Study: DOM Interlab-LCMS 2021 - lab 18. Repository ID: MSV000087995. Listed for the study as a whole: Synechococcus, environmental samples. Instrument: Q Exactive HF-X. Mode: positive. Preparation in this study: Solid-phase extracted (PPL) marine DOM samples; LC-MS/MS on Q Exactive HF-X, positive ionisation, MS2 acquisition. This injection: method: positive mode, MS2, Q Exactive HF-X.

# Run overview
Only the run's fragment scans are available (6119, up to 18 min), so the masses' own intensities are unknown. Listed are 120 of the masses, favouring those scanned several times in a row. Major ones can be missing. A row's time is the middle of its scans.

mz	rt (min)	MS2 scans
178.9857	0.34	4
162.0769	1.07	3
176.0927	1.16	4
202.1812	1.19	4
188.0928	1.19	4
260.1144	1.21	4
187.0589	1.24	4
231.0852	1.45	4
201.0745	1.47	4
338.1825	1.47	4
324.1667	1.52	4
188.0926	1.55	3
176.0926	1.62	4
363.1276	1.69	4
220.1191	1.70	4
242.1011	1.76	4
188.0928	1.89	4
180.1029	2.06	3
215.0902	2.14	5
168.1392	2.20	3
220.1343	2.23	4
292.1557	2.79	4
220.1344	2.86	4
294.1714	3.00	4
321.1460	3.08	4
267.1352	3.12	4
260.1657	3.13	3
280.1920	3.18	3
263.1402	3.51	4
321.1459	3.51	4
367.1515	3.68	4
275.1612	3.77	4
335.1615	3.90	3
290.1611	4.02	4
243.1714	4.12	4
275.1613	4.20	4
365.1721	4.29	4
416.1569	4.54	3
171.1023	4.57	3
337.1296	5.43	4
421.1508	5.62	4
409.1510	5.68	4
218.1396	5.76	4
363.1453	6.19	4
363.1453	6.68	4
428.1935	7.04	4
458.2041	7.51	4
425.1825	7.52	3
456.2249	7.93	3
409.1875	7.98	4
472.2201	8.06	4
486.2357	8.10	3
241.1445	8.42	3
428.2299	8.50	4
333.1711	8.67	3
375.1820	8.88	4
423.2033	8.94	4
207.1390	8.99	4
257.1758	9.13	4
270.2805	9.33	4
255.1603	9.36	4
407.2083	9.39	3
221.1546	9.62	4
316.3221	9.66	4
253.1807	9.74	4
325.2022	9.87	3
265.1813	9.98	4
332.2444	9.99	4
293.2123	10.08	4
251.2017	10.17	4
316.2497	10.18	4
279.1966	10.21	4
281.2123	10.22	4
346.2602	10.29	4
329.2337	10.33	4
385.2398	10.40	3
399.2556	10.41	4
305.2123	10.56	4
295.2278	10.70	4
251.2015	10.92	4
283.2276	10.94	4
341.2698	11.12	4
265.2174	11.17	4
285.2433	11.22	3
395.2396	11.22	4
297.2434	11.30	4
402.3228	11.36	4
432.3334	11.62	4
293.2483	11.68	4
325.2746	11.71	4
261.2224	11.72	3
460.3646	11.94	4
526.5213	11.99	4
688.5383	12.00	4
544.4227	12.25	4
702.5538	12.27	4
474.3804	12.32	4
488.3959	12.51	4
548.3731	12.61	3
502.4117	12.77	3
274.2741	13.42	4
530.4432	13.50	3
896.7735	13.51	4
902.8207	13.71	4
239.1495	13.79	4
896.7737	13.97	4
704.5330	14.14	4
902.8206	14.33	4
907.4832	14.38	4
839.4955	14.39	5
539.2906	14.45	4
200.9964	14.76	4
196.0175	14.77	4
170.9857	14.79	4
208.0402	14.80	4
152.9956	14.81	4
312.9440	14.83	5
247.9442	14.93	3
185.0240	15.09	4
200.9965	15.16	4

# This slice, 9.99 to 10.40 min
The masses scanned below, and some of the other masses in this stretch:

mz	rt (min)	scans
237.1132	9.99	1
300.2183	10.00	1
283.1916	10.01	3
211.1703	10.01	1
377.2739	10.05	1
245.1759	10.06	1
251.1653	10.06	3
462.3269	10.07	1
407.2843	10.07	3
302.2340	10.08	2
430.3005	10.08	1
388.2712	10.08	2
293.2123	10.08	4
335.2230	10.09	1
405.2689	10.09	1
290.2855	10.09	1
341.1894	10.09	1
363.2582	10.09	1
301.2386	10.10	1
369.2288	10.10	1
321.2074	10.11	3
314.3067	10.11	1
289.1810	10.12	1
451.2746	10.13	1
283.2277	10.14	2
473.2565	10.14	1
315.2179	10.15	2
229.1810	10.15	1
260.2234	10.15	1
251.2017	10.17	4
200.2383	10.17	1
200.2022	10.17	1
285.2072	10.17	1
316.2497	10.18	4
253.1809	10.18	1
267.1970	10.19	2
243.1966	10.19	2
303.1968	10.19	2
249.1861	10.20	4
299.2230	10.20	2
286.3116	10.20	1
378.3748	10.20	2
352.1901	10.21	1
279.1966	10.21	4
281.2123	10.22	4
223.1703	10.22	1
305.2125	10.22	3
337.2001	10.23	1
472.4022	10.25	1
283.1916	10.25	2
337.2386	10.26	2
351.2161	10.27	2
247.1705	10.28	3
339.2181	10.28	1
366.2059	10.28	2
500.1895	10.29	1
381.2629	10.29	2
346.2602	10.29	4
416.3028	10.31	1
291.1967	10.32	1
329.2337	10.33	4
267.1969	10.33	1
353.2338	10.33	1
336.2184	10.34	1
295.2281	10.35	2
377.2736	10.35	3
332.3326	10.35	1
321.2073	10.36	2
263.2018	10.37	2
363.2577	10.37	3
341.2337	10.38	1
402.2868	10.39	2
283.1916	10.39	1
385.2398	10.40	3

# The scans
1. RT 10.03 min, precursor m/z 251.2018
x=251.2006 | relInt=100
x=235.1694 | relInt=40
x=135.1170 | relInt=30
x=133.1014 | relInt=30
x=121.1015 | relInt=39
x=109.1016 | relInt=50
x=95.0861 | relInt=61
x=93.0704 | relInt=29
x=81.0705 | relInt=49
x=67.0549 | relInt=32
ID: The ion is C16H27O2+. Confidence 1.00.
Annotated peaks:
  251.2006 = C16H27O2+ (precursor)
  235.1694 = C15H23O2+ (CH4 lost)
  135.1170 = C10H15+ (C6H12O2 lost)
  133.1014 = C10H13+ (C6H14O2 lost)
  121.1015 = C9H13+ (C7H14O2 lost)
  109.1016 = C8H13+ (C8H14O2 lost)
  95.0861 = C7H11+ (C9H16O2 lost)
  93.0704 = C7H9+ (C9H18O2 lost)
  81.0705 = C6H9+ (C10H18O2 lost)
  67.0549 = C5H7+ (C11H20O2 lost)

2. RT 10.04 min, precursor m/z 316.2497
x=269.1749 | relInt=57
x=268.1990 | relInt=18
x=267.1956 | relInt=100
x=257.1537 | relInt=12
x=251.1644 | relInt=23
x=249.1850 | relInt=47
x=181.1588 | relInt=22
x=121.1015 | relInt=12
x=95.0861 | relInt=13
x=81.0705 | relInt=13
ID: C17H34NO4+; most likely C17H30O4 as [M+NH4]+. No structure assigned. Confidence 0.93.
Annotated peaks:
  267.1956 = C16H27O3+
  249.1850 = C16H25O2+
  181.1588 = C12H21O+ (C5H13NO3 lost)
  121.1015 = C9H13+
  95.0861 = C7H11+
  81.0705 = C6H9+

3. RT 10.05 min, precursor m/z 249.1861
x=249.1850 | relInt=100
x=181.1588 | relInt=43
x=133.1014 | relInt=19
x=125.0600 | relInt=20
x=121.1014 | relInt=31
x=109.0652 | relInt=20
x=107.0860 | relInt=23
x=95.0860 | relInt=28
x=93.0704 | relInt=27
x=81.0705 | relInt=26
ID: The ion is C16H25O2+. Confidence 1.00.
Annotated peaks:
  249.1850 = C16H25O2+ (precursor)
  181.1588 = C12H21O+ (C4H4O lost)
  133.1014 = C10H13+ (C6H12O2 lost)
  125.0600 = C7H9O2+ (C9H16 lost)
  121.1014 = C9H13+ (C7H12O2 lost)
  109.0652 = C7H9O+ (C9H16O lost)
  107.0860 = C8H11+ (C8H14O2 lost)
  95.0860 = C7H11+ (C9H14O2 lost)
  93.0704 = C7H9+ (C9H16O2 lost)
  81.0705 = C6H9+ (C10H16O2 lost)

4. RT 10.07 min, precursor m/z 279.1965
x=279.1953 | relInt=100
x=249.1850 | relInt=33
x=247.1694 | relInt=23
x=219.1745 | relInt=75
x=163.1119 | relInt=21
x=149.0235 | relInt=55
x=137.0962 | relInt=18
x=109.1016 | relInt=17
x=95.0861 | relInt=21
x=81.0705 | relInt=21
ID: The ion is C17H27O3+. Confidence 0.99.
Annotated peaks:
  279.1953 = C17H27O3+ (precursor)
  249.1850 = C16H25O2+ (CH2O lost)
  247.1694 = C16H23O2+ (CH4O lost)
  219.1745 = C15H23O+ (C2H4O2 lost)
  163.1119 = C11H15O+ (C6H12O2 lost)
  137.0962 = C9H13O+ (C8H14O2 lost)
  109.1016 = C8H13+ (C9H14O3 lost)
  95.0861 = C7H11+ (C10H16O3 lost)
  81.0705 = C6H9+ (C11H18O3 lost)

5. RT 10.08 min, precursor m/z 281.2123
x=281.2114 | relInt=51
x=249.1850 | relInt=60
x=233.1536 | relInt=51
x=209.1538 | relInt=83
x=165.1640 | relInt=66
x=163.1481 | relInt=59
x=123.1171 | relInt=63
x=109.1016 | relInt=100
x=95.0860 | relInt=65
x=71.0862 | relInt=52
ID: The ion is C17H29O3+. Confidence 1.00.
Annotated peaks:
  281.2114 = C17H29O3+ (precursor)
  249.1850 = C16H25O2+ (CH4O lost)
  233.1536 = C15H21O2+
  209.1538 = C13H21O2+ (C4H8O lost)
  165.1640 = C12H21+ (C5H8O3 lost)
  163.1481 = C12H19+ (C5H10O3 lost)
  123.1171 = C9H15+ (C8H14O3 lost)
  109.1016 = C8H13+ (C9H16O3 lost)
  95.0860 = C7H11+ (C10H18O3 lost)
  71.0862 = C5H11+

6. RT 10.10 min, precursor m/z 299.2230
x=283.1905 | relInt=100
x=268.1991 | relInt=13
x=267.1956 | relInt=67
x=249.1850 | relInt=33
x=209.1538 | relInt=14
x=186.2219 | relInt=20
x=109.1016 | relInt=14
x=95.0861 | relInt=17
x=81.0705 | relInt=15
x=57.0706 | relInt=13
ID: Appears at about the same time as scan 2, and the two masses fit one molecule, C17H30O4, as [M+NH4]+ there and [M+H]+ here. That would make the ion C17H31O4+.
Annotated peaks:
  283.1905 = C16H27O4+ (CH4 lost)
  267.1956 = C16H27O3+ (CH4O lost)
  249.1850 = C16H25O2+
  209.1538 = C13H21O2+ (C4H10O2 lost)
  109.1016 = C8H13+ (C9H18O4 lost)
  95.0861 = C7H11+
  81.0705 = C6H9+
  57.0706 = C4H9+

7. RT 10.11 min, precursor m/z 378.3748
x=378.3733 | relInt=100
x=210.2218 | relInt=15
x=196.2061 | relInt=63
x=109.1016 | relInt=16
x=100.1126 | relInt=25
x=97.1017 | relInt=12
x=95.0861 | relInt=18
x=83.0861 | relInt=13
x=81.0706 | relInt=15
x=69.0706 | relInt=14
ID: Ion formula probably C25H48NO+. This scan alone may not settle the call. Confidence 0.57.
Annotated peaks:
  378.3733 = C25H48NO+ (precursor)
  210.2218 = C14H28N+ (C11H20O lost)
  196.2061 = C13H26N+ (C12H22O lost)
  109.1016 = C8H13+
  100.1126 = C6H14N+
  97.1017 = C7H13+
  95.0861 = C7H11+
  83.0861 = C6H11+
  81.0706 = C6H9+
  69.0706 = C5H9+

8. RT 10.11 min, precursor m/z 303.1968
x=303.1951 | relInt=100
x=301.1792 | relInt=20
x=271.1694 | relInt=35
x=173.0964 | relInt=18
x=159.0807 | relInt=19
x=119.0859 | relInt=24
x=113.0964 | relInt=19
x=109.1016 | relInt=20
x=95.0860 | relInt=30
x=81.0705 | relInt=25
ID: The ion is C19H27O3+. Confidence 1.00.
Annotated peaks:
  303.1951 = C19H27O3+ (precursor)
  271.1694 = C18H23O2+ (CH4O lost)
  173.0964 = C12H13O+ (C7H14O2 lost)
  159.0807 = C11H11O+ (C8H16O2 lost)
  119.0859 = C9H11+ (C10H16O3 lost)
  113.0964 = C7H13O+ (C12H14O2 lost)
  109.1016 = C8H13+ (C11H14O3 lost)
  95.0860 = C7H11+
  81.0705 = C6H9+

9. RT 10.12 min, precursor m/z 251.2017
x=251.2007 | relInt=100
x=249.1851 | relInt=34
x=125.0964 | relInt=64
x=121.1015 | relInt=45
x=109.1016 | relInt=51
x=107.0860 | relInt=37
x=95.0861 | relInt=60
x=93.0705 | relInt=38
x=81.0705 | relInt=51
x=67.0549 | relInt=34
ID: The ion is C16H27O2+. Confidence 1.00.
Annotated peaks:
  251.2007 = C16H27O2+ (precursor)
  125.0964 = C8H13O+ (C8H14O lost)
  121.1015 = C9H13+ (C7H14O2 lost)
  109.1016 = C8H13+ (C8H14O2 lost)
  107.0860 = C8H11+ (C8H16O2 lost)
  95.0861 = C7H11+ (C9H16O2 lost)
  93.0705 = C7H9+ (C9H18O2 lost)
  81.0705 = C6H9+ (C10H18O2 lost)
  67.0549 = C5H7+ (C11H20O2 lost)

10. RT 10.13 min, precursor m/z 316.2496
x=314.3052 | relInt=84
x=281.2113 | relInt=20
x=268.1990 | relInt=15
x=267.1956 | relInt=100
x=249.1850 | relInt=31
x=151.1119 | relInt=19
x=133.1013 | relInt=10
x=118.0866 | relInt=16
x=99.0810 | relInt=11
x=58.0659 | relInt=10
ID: C17H34NO4+; most likely C17H30O4 as [M+NH4]+. No structure assigned. Confidence 0.99.
Annotated peaks:
  281.2113 = C17H29O3+ (H2O + NH3 lost)
  267.1956 = C16H27O3+
  249.1850 = C16H25O2+
  151.1119 = C10H15O+
  133.1013 = C10H13+
  99.0810 = C6H11O+

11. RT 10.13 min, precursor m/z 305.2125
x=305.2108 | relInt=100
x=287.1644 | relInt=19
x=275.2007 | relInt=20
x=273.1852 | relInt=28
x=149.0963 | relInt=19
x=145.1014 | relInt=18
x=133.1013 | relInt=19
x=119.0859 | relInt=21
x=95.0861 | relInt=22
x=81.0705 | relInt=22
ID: The ion is C19H29O3+. Confidence 1.00.
Annotated peaks:
  305.2108 = C19H29O3+ (precursor)
  275.2007 = C18H27O2+ (CH2O lost)
  273.1852 = C18H25O2+ (CH4O lost)
  149.0963 = C10H13O+ (C9H16O2 lost)
  145.1014 = C11H13+ (C8H16O3 lost)
  133.1013 = C10H13+ (C9H16O3 lost)
  119.0859 = C9H11+ (C10H18O3 lost)
  95.0861 = C7H11+
  81.0705 = C6H9+

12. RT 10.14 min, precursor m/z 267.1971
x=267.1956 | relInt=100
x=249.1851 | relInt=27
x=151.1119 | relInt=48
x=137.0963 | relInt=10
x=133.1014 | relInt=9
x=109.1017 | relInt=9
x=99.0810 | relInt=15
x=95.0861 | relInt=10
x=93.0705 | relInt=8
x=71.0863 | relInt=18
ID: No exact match. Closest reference: FA 18:3;O ([M+H]+ 295.2268), shifted by -28.0313 (-C2H4). So [M+H]+ of C16H26O3. Reads as C2H4 fewer (chain two carbons shorter). The link is tentative.
Annotated peaks:
  267.1956 = C16H27O3+ (precursor)
  249.1851 = C16H25O2+ (H2O lost)
  151.1119 = C10H15O+ (C6H12O2 lost)
  137.0963 = C9H13O+ (C7H14O2 lost)
  133.1014 = C10H13+ (C6H14O3 lost)
  109.1017 = C8H13+ (C8H14O3 lost)
  99.0810 = C6H11O+ (C10H16O2 lost)
  95.0861 = C7H11+ (C9H16O3 lost)
  93.0705 = C7H9+ (C9H18O3 lost)
  71.0863 = C5H11+ (C11H16O3 lost)

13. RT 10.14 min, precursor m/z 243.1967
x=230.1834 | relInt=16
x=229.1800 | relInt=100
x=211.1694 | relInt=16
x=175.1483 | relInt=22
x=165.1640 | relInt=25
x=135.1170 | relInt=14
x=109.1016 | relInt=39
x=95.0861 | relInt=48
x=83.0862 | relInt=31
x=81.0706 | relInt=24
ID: C14H27O3+; most likely C14H26O3 as [M+H]+. No structure assigned. Confidence 0.96.
Annotated peaks:
  229.1800 = C13H25O3+ (CH2 lost)
  211.1694 = C13H23O2+ (CH4O lost)
  175.1483 = C13H19+
  165.1640 = C12H21+ (C2H6O3 lost)
  109.1016 = C8H13+ (C6H14O3 lost)
  95.0861 = C7H11+ (C7H16O3 lost)
  83.0862 = C6H11+ (C8H16O3 lost)
  81.0706 = C6H9+ (C8H18O3 lost)
Chance of each structure for C14H26O3 [M+H]+:
  methyl 11-oxotridecanoate, CCC(=O)CCCCCCCCCC(=O)OC, p=0.13
  other, p=0.87

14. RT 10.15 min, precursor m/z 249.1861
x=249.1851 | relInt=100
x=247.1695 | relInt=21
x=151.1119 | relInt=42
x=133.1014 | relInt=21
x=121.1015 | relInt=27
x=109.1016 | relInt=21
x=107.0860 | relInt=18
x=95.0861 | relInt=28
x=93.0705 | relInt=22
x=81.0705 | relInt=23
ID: The ion is C16H25O2+. Confidence 1.00.
Annotated peaks:
  249.1851 = C16H25O2+ (precursor)
  151.1119 = C10H15O+ (C6H10O lost)
  133.1014 = C10H13+ (C6H12O2 lost)
  121.1015 = C9H13+ (C7H12O2 lost)
  109.1016 = C8H13+ (C8H12O2 lost)
  107.0860 = C8H11+ (C8H14O2 lost)
  95.0861 = C7H11+ (C9H14O2 lost)
  93.0705 = C7H9+ (C9H16O2 lost)
  81.0705 = C6H9+ (C10H16O2 lost)

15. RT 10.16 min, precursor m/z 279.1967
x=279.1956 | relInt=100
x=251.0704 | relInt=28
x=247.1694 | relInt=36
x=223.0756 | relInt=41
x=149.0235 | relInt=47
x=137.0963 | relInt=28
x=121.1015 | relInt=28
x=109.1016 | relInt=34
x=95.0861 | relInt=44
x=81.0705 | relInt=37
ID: The ion is C17H27O3+. Confidence 0.99.
Annotated peaks:
  279.1956 = C17H27O3+ (precursor)
  247.1694 = C16H23O2+ (CH4O lost)
  137.0963 = C9H13O+ (C8H14O2 lost)
  121.1015 = C9H13+ (C8H14O3 lost)
  109.1016 = C8H13+ (C9H14O3 lost)
  95.0861 = C7H11+ (C10H16O3 lost)
  81.0705 = C6H9+ (C11H18O3 lost)

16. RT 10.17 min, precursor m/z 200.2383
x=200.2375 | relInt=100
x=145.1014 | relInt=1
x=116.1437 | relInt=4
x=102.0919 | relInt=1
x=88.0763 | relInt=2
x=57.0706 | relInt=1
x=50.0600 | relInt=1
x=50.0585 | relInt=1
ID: The ion is C13H30N+. Confidence 0.99. Class: Organonitrogen compounds.
Annotated peaks:
  200.2375 = C13H30N+ (precursor)
  116.1437 = C7H18N+ (C6H12 lost)
  57.0706 = C4H9+ (C9H21N lost)

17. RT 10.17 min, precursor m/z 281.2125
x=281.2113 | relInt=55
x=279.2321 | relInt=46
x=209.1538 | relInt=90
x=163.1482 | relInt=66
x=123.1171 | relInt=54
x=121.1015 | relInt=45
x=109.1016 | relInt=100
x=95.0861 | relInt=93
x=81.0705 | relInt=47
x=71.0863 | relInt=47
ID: The ion is C17H29O3+. Confidence 1.00.
Annotated peaks:
  281.2113 = C17H29O3+ (precursor)
  209.1538 = C13H21O2+ (C4H8O lost)
  163.1482 = C12H19+ (C5H10O3 lost)
  123.1171 = C9H15+ (C8H14O3 lost)
  121.1015 = C9H13+ (C8H16O3 lost)
  109.1016 = C8H13+ (C9H16O3 lost)
  95.0861 = C7H11+ (C10H18O3 lost)
  81.0705 = C6H9+
  71.0863 = C5H11+

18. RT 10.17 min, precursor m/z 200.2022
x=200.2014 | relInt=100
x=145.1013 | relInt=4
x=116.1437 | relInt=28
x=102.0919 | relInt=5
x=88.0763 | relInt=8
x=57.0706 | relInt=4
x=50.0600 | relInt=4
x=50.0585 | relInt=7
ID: C12H26NO+; most likely C12H25NO as [M+H]+. No structure assigned. Confidence 0.98.
Annotated peaks:
  200.2014 = C12H26NO+ (precursor)
  116.1437 = C7H18N+ (C5H8O lost)
  102.0919 = C5H12NO+ (C7H14 lost)
  88.0763 = C4H10NO+ (C8H16 lost)
  57.0706 = C4H9+ (C8H17NO lost)
Chance of each structure for C12H25NO [M+H]+:
  Dodecanamide, CCCCCCCCCCCC(N)=O, p=0.19
  N-heptyl-3-methylbutanamide, CCCCCCCNC(=O)CC(C)C, p=0.10
  N-heptylpentanamide, CCCCCCCNC(=O)CCCC, p=0.05
  other, p=0.66

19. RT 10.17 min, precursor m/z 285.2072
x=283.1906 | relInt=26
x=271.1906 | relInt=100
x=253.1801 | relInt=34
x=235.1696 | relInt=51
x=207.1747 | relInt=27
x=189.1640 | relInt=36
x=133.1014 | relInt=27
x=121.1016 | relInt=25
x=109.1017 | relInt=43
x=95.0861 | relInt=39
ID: C16H29O4+; most likely C16H28O4 as [M+H]+. No structure assigned. Confidence 0.87.
Annotated peaks:
  271.1906 = C15H27O4+ (CH2 lost)
  253.1801 = C15H25O3+ (CH4O lost)
  235.1696 = C15H23O2+
  207.1747 = C14H23O+ (C2H6O3 lost)
  189.1640 = C14H21+
  133.1014 = C10H13+
  121.1016 = C9H13+ (C7H16O4 lost)
  109.1017 = C8H13+ (C8H16O4 lost)
  95.0861 = C7H11+ (C9H18O4 lost)

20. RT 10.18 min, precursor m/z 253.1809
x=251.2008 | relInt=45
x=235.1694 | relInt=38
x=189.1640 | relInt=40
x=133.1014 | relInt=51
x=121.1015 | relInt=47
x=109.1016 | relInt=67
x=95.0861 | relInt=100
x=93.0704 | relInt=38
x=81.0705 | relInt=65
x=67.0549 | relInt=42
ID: The ion is C15H25O3+. Confidence 1.00.
Annotated peaks:
  235.1694 = C15H23O2+ (H2O lost)
  189.1640 = C14H21+ (CH2O2 + H2O lost)
  133.1014 = C10H13+ (C5H12O3 lost)
  121.1015 = C9H13+ (C6H12O3 lost)
  109.1016 = C8H13+ (C7H12O3 lost)
  95.0861 = C7H11+ (C8H14O3 lost)
  93.0704 = C7H9+ (C8H16O3 lost)
  81.0705 = C6H9+ (C9H16O3 lost)
  67.0549 = C5H7+ (C10H18O3 lost)

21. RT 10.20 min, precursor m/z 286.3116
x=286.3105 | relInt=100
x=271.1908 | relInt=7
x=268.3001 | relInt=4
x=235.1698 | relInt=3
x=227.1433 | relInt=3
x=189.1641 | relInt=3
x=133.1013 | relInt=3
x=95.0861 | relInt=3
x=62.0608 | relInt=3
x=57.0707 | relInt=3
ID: Ion formula probably C18H40NO+.

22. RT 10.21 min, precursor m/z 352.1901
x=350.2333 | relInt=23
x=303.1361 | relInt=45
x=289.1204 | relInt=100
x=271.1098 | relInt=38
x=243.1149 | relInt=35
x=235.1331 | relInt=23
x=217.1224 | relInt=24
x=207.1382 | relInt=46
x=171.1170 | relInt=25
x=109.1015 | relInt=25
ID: Fragments with one fitting formula: 171.1170 C13H15+, 109.1015 C8H13+. Formula: undetermined. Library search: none.

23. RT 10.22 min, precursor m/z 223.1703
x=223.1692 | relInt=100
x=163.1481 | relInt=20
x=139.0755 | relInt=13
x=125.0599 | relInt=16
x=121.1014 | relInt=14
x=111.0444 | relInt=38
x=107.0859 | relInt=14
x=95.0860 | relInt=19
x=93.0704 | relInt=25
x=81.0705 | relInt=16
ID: The ion is C14H23O2+. Confidence 1.00.
Annotated peaks:
  223.1692 = C14H23O2+ (precursor)
  163.1481 = C12H19+ (C2H4O2 lost)
  139.0755 = C8H11O2+ (C6H12 lost)
  125.0599 = C7H9O2+ (C7H14 lost)
  121.1014 = C9H13+ (C5H10O2 lost)
  111.0444 = C6H7O2+ (C8H16 lost)
  107.0859 = C8H11+ (C6H12O2 lost)
  95.0860 = C7H11+ (C7H12O2 lost)
  93.0704 = C7H9+ (C7H14O2 lost)
  81.0705 = C6H9+ (C8H14O2 lost)

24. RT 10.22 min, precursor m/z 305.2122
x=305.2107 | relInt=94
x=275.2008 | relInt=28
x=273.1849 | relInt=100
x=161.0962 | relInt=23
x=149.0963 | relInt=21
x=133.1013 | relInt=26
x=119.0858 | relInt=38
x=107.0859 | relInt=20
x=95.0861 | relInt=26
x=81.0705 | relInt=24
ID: The ion is C19H29O3+. Confidence 1.00.
Annotated peaks:
  305.2107 = C19H29O3+ (precursor)
  275.2008 = C18H27O2+ (CH2O lost)
  273.1849 = C18H25O2+ (CH4O lost)
  161.0962 = C11H13O+ (C8H16O2 lost)
  149.0963 = C10H13O+ (C9H16O2 lost)
  133.1013 = C10H13+ (C9H16O3 lost)
  119.0858 = C9H11+ (C10H18O3 lost)
  107.0859 = C8H11+ (C11H18O3 lost)
  95.0861 = C7H11+
  81.0705 = C6H9+

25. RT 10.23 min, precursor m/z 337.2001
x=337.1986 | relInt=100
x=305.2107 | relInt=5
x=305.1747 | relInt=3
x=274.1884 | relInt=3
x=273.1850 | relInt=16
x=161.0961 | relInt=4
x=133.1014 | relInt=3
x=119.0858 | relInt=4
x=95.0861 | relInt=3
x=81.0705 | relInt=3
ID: C17H30NaO5+; most likely C17H30O5 as [M+Na]+. No structure assigned. Another ion of the same compound would help confirm this. Confidence 0.81.
Annotated peaks:
  337.1986 = C17H30NaO5+ (precursor)
  305.1747 = C16H26NaO4+ (CH4O lost)
  161.0961 = C11H13O+
  133.1014 = C10H13+
  119.0858 = C9H11+
  95.0861 = C7H11+
  81.0705 = C6H9+

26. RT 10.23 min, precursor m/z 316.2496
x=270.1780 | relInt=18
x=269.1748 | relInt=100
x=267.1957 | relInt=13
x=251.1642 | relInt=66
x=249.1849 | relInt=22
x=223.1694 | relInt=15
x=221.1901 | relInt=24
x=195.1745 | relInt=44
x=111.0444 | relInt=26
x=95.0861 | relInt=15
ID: C17H34NO4+; most likely C17H30O4 as [M+NH4]+. No structure assigned.

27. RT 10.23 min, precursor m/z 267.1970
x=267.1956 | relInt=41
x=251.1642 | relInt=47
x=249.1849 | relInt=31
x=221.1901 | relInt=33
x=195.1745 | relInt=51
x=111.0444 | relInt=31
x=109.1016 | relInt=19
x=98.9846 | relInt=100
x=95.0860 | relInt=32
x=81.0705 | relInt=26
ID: Comes out with scan 19, and the two masses fit one molecule, C16H28O4, as [M+H]+ there and [M+H-H2O]+ here. The ion is then C16H27O3+.
Annotated peaks:
  267.1956 = C16H27O3+ (precursor)
  251.1642 = C15H23O3+ (CH4 lost)
  249.1849 = C16H25O2+ (H2O lost)
  221.1901 = C15H25O+ (CH2O2 lost)
  195.1745 = C13H23O+ (C3H4O2 lost)
  111.0444 = C6H7O2+ (C10H20O lost)
  109.1016 = C8H13+ (C8H14O3 lost)
  95.0860 = C7H11+ (C9H16O3 lost)
  81.0705 = C6H9+ (C10H18O3 lost)

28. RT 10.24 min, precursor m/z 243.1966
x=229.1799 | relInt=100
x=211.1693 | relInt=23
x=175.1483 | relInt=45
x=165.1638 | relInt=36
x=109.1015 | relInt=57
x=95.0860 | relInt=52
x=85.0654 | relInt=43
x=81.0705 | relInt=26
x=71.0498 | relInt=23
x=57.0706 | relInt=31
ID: C14H27O3+; most likely C14H26O3 as [M+H]+. No structure assigned. Confidence 0.96.
Annotated peaks:
  229.1799 = C13H25O3+ (CH2 lost)
  211.1693 = C13H23O2+ (CH4O lost)
  175.1483 = C13H19+
  165.1638 = C12H21+ (C2H6O3 lost)
  109.1015 = C8H13+ (C6H14O3 lost)
  95.0860 = C7H11+ (C7H16O3 lost)
  85.0654 = C5H9O+ (C9H18O2 lost)
  81.0705 = C6H9+ (C8H18O3 lost)
  71.0498 = C4H7O+ (C10H20O2 lost)
  57.0706 = C4H9+ (C10H18O3 lost)
Chance of each structure for C14H26O3 [M+H]+:
  methyl 11-oxotridecanoate, CCC(=O)CCCCCCCCCC(=O)OC, p=0.13
  other, p=0.87

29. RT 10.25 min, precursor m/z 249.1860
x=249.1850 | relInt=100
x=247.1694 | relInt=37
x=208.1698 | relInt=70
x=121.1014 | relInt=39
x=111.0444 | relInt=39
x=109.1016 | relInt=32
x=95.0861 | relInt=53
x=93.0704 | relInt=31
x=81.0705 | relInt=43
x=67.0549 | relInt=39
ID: The ion is C16H25O2+. Confidence 1.00.
Annotated peaks:
  249.1850 = C16H25O2+ (precursor)
  121.1014 = C9H13+ (C7H12O2 lost)
  111.0444 = C6H7O2+ (C10H18 lost)
  109.1016 = C8H13+ (C8H12O2 lost)
  95.0861 = C7H11+ (C9H14O2 lost)
  93.0704 = C7H9+ (C9H16O2 lost)
  81.0705 = C6H9+ (C10H16O2 lost)
  67.0549 = C5H7+ (C11H18O2 lost)

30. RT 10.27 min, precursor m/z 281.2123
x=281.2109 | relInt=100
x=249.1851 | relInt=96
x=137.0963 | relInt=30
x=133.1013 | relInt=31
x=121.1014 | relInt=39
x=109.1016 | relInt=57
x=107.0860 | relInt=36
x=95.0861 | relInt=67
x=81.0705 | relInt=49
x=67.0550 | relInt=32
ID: C17H29O3+; most likely C17H28O3 as [M+H]+. No structure assigned. Confidence 0.83.
Annotated peaks:
  281.2109 = C17H29O3+ (precursor)
  249.1851 = C16H25O2+ (CH4O lost)
  137.0963 = C9H13O+ (C8H16O2 lost)
  133.1013 = C10H13+ (C7H16O3 lost)
  121.1014 = C9H13+ (C8H16O3 lost)
  109.1016 = C8H13+ (C9H16O3 lost)
  107.0860 = C8H11+ (C9H18O3 lost)
  95.0861 = C7H11+ (C10H18O3 lost)
  81.0705 = C6H9+
  67.0550 = C5H7+

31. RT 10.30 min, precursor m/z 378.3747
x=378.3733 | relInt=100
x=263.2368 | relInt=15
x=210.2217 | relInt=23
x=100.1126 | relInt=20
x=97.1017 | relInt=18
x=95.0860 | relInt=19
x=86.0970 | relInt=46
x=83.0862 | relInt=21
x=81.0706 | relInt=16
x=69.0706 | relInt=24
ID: Ion formula probably C25H48NO+. Confidence 0.72.
Annotated peaks:
  378.3733 = C25H48NO+ (precursor)
  263.2368 = C18H31O+ (C7H17N lost)
  210.2217 = C14H28N+ (C11H20O lost)
  100.1126 = C6H14N+
  97.1017 = C7H13+
  95.0860 = C7H11+
  86.0970 = C5H12N+
  83.0862 = C6H11+
  81.0706 = C6H9+
  69.0706 = C5H9+

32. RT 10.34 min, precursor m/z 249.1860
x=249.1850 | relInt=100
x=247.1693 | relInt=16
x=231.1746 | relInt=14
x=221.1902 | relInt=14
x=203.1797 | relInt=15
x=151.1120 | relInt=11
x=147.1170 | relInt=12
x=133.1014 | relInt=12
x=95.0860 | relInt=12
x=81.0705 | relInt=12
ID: The ion is C16H25O2+. Confidence 1.00.
Annotated peaks:
  249.1850 = C16H25O2+ (precursor)
  231.1746 = C16H23O+ (H2O lost)
  221.1902 = C15H25O+ (CO lost)
  203.1797 = C15H23+ (CH2O2 lost)
  151.1120 = C10H15O+ (C6H10O lost)
  147.1170 = C11H15+ (C5H10O2 lost)
  133.1014 = C10H13+ (C6H12O2 lost)
  95.0860 = C7H11+ (C9H14O2 lost)
  81.0705 = C6H9+ (C10H16O2 lost)

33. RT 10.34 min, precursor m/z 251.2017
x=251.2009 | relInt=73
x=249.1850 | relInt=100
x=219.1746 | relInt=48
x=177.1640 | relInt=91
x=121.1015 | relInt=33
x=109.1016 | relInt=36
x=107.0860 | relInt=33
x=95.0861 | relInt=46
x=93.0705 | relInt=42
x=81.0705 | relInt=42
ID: The ion is C16H27O2+. Confidence 1.00.
Annotated peaks:
  251.2009 = C16H27O2+ (precursor)
  219.1746 = C15H23O+ (CH4O lost)
  177.1640 = C13H21+ (C3H6O2 lost)
  121.1015 = C9H13+ (C7H14O2 lost)
  109.1016 = C8H13+ (C8H14O2 lost)
  107.0860 = C8H11+ (C8H16O2 lost)
  95.0861 = C7H11+ (C9H16O2 lost)
  93.0705 = C7H9+ (C9H18O2 lost)
  81.0705 = C6H9+ (C10H18O2 lost)

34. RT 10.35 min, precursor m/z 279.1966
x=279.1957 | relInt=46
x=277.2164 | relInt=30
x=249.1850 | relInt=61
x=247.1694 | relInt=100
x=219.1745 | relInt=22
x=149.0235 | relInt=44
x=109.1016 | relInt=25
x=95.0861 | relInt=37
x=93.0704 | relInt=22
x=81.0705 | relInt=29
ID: The ion is C17H27O3+. Confidence 1.00.
Annotated peaks:
  279.1957 = C17H27O3+ (precursor)
  249.1850 = C16H25O2+ (CH2O lost)
  247.1694 = C16H23O2+ (CH4O lost)
  219.1745 = C15H23O+ (C2H4O2 lost)
  109.1016 = C8H13+ (C9H14O3 lost)
  95.0861 = C7H11+ (C10H16O3 lost)
  93.0704 = C7H9+ (C10H18O3 lost)
  81.0705 = C6H9+ (C11H18O3 lost)

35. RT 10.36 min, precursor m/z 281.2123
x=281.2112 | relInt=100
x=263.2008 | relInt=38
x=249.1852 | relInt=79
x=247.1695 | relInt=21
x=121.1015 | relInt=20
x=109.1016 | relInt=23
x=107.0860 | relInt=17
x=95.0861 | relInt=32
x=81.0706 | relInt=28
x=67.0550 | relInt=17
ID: The ion is C17H29O3+. Confidence 1.00.
Annotated peaks:
  281.2112 = C17H29O3+ (precursor)
  263.2008 = C17H27O2+ (H2O lost)
  249.1852 = C16H25O2+ (CH4O lost)
  247.1695 = C16H23O2+
  121.1015 = C9H13+ (C8H16O3 lost)
  109.1016 = C8H13+ (C9H16O3 lost)
  107.0860 = C8H11+ (C9H18O3 lost)
  95.0861 = C7H11+ (C10H18O3 lost)
  81.0706 = C6H9+
  67.0550 = C5H7+

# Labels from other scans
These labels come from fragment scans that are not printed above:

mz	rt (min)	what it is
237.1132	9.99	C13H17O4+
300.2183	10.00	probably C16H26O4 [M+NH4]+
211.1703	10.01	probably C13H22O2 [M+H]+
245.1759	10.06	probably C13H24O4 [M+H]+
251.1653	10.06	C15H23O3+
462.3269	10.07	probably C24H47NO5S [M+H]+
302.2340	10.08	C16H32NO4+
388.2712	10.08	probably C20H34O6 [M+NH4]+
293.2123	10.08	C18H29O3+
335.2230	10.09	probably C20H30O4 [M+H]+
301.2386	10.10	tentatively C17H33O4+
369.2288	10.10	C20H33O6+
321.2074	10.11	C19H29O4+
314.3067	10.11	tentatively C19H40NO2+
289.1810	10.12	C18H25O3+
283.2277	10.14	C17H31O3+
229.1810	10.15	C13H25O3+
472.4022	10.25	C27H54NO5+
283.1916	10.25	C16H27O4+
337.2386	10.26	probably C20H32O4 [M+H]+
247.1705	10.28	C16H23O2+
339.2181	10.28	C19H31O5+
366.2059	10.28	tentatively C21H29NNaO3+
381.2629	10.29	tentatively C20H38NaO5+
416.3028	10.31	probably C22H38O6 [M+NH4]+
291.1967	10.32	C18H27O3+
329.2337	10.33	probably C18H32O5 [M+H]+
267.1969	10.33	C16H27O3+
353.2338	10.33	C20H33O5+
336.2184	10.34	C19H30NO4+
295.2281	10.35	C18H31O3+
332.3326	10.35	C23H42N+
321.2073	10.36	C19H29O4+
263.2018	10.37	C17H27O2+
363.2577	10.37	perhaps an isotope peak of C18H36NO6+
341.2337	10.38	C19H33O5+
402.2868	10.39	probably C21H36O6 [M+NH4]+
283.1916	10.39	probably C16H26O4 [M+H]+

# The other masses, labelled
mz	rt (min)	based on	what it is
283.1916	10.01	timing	probably [M+H]+ of the molecule that gives 300.2183 (C16H26O4)
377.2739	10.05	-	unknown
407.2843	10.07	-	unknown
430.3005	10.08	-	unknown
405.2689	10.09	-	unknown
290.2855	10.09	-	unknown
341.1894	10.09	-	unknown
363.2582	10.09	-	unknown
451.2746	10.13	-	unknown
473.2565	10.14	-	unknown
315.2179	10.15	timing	probably [M+H]+ of the molecule that gives 337.2001 (C17H30O5)
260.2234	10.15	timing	probably [M+NH4]+ of the molecule that gives 243.1966 (C14H26O3)
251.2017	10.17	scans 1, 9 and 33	C16H27O2+
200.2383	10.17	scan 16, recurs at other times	C13H30N+ (perhaps background, or a peak's tail)
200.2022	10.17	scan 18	probably C12H25NO [M+H]+
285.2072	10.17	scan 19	probably C16H28O4 [M+H]+
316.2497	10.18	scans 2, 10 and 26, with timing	probably [M+NH4]+ of the molecule that gives 299.2230 (C17H30O4)
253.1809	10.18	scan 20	C15H25O3+
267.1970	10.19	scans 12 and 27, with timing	probably [M+H-H2O]+ of the molecule that gives 285.2072 (C16H28O4)
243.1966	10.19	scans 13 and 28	probably C14H26O3 [M+H]+
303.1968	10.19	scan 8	C19H27O3+
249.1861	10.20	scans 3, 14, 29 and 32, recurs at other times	C16H25O2+ (perhaps background, or a peak's tail)
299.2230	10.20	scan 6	probably C17H30O4 [M+H]+
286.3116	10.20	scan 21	tentatively C18H40NO+
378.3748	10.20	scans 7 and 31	tentatively C25H48NO+
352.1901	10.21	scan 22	unknown
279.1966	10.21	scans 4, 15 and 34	C17H27O3+
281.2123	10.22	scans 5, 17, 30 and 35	probably C17H28O3 [M+H]+
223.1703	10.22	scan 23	C14H23O2+
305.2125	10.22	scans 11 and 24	C19H29O3+
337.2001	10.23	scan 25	probably C17H30O5 [M+Na]+
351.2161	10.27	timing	probably [M+Na]+ of the molecule that gives 329.2337 (C18H32O5)
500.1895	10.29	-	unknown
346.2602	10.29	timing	probably [M+NH4]+ of the molecule that gives 329.2337 (C18H32O5)
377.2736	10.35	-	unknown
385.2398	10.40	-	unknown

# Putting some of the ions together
- At 10.00 min, 2 masses probably come from one molecule, C16H26O4: 300.2183 [M+NH4]+ and 283.1916 [M+H]+.
- At 10.17 min, 2 masses probably come from one molecule, C16H28O4: 285.2072 [M+H]+ and 267.1970 [M+H-H2O]+.
- At 10.19 min, 2 masses probably come from one molecule, C14H26O3: 243.1966 [M+H]+ and 260.2234 [M+NH4]+.
- At 10.20 min, 2 masses probably come from one molecule, C17H30O4: 299.2230 [M+H]+ and 316.2497 [M+NH4]+.
- At 10.23 min, 2 masses probably come from one molecule, C17H30O5: 337.2001 [M+Na]+ and 315.2179 [M+H]+.
- At 10.33 min, 3 masses probably come from one molecule, C18H32O5: 329.2337 [M+H]+, 351.2161 [M+Na]+ and 346.2602 [M+NH4]+.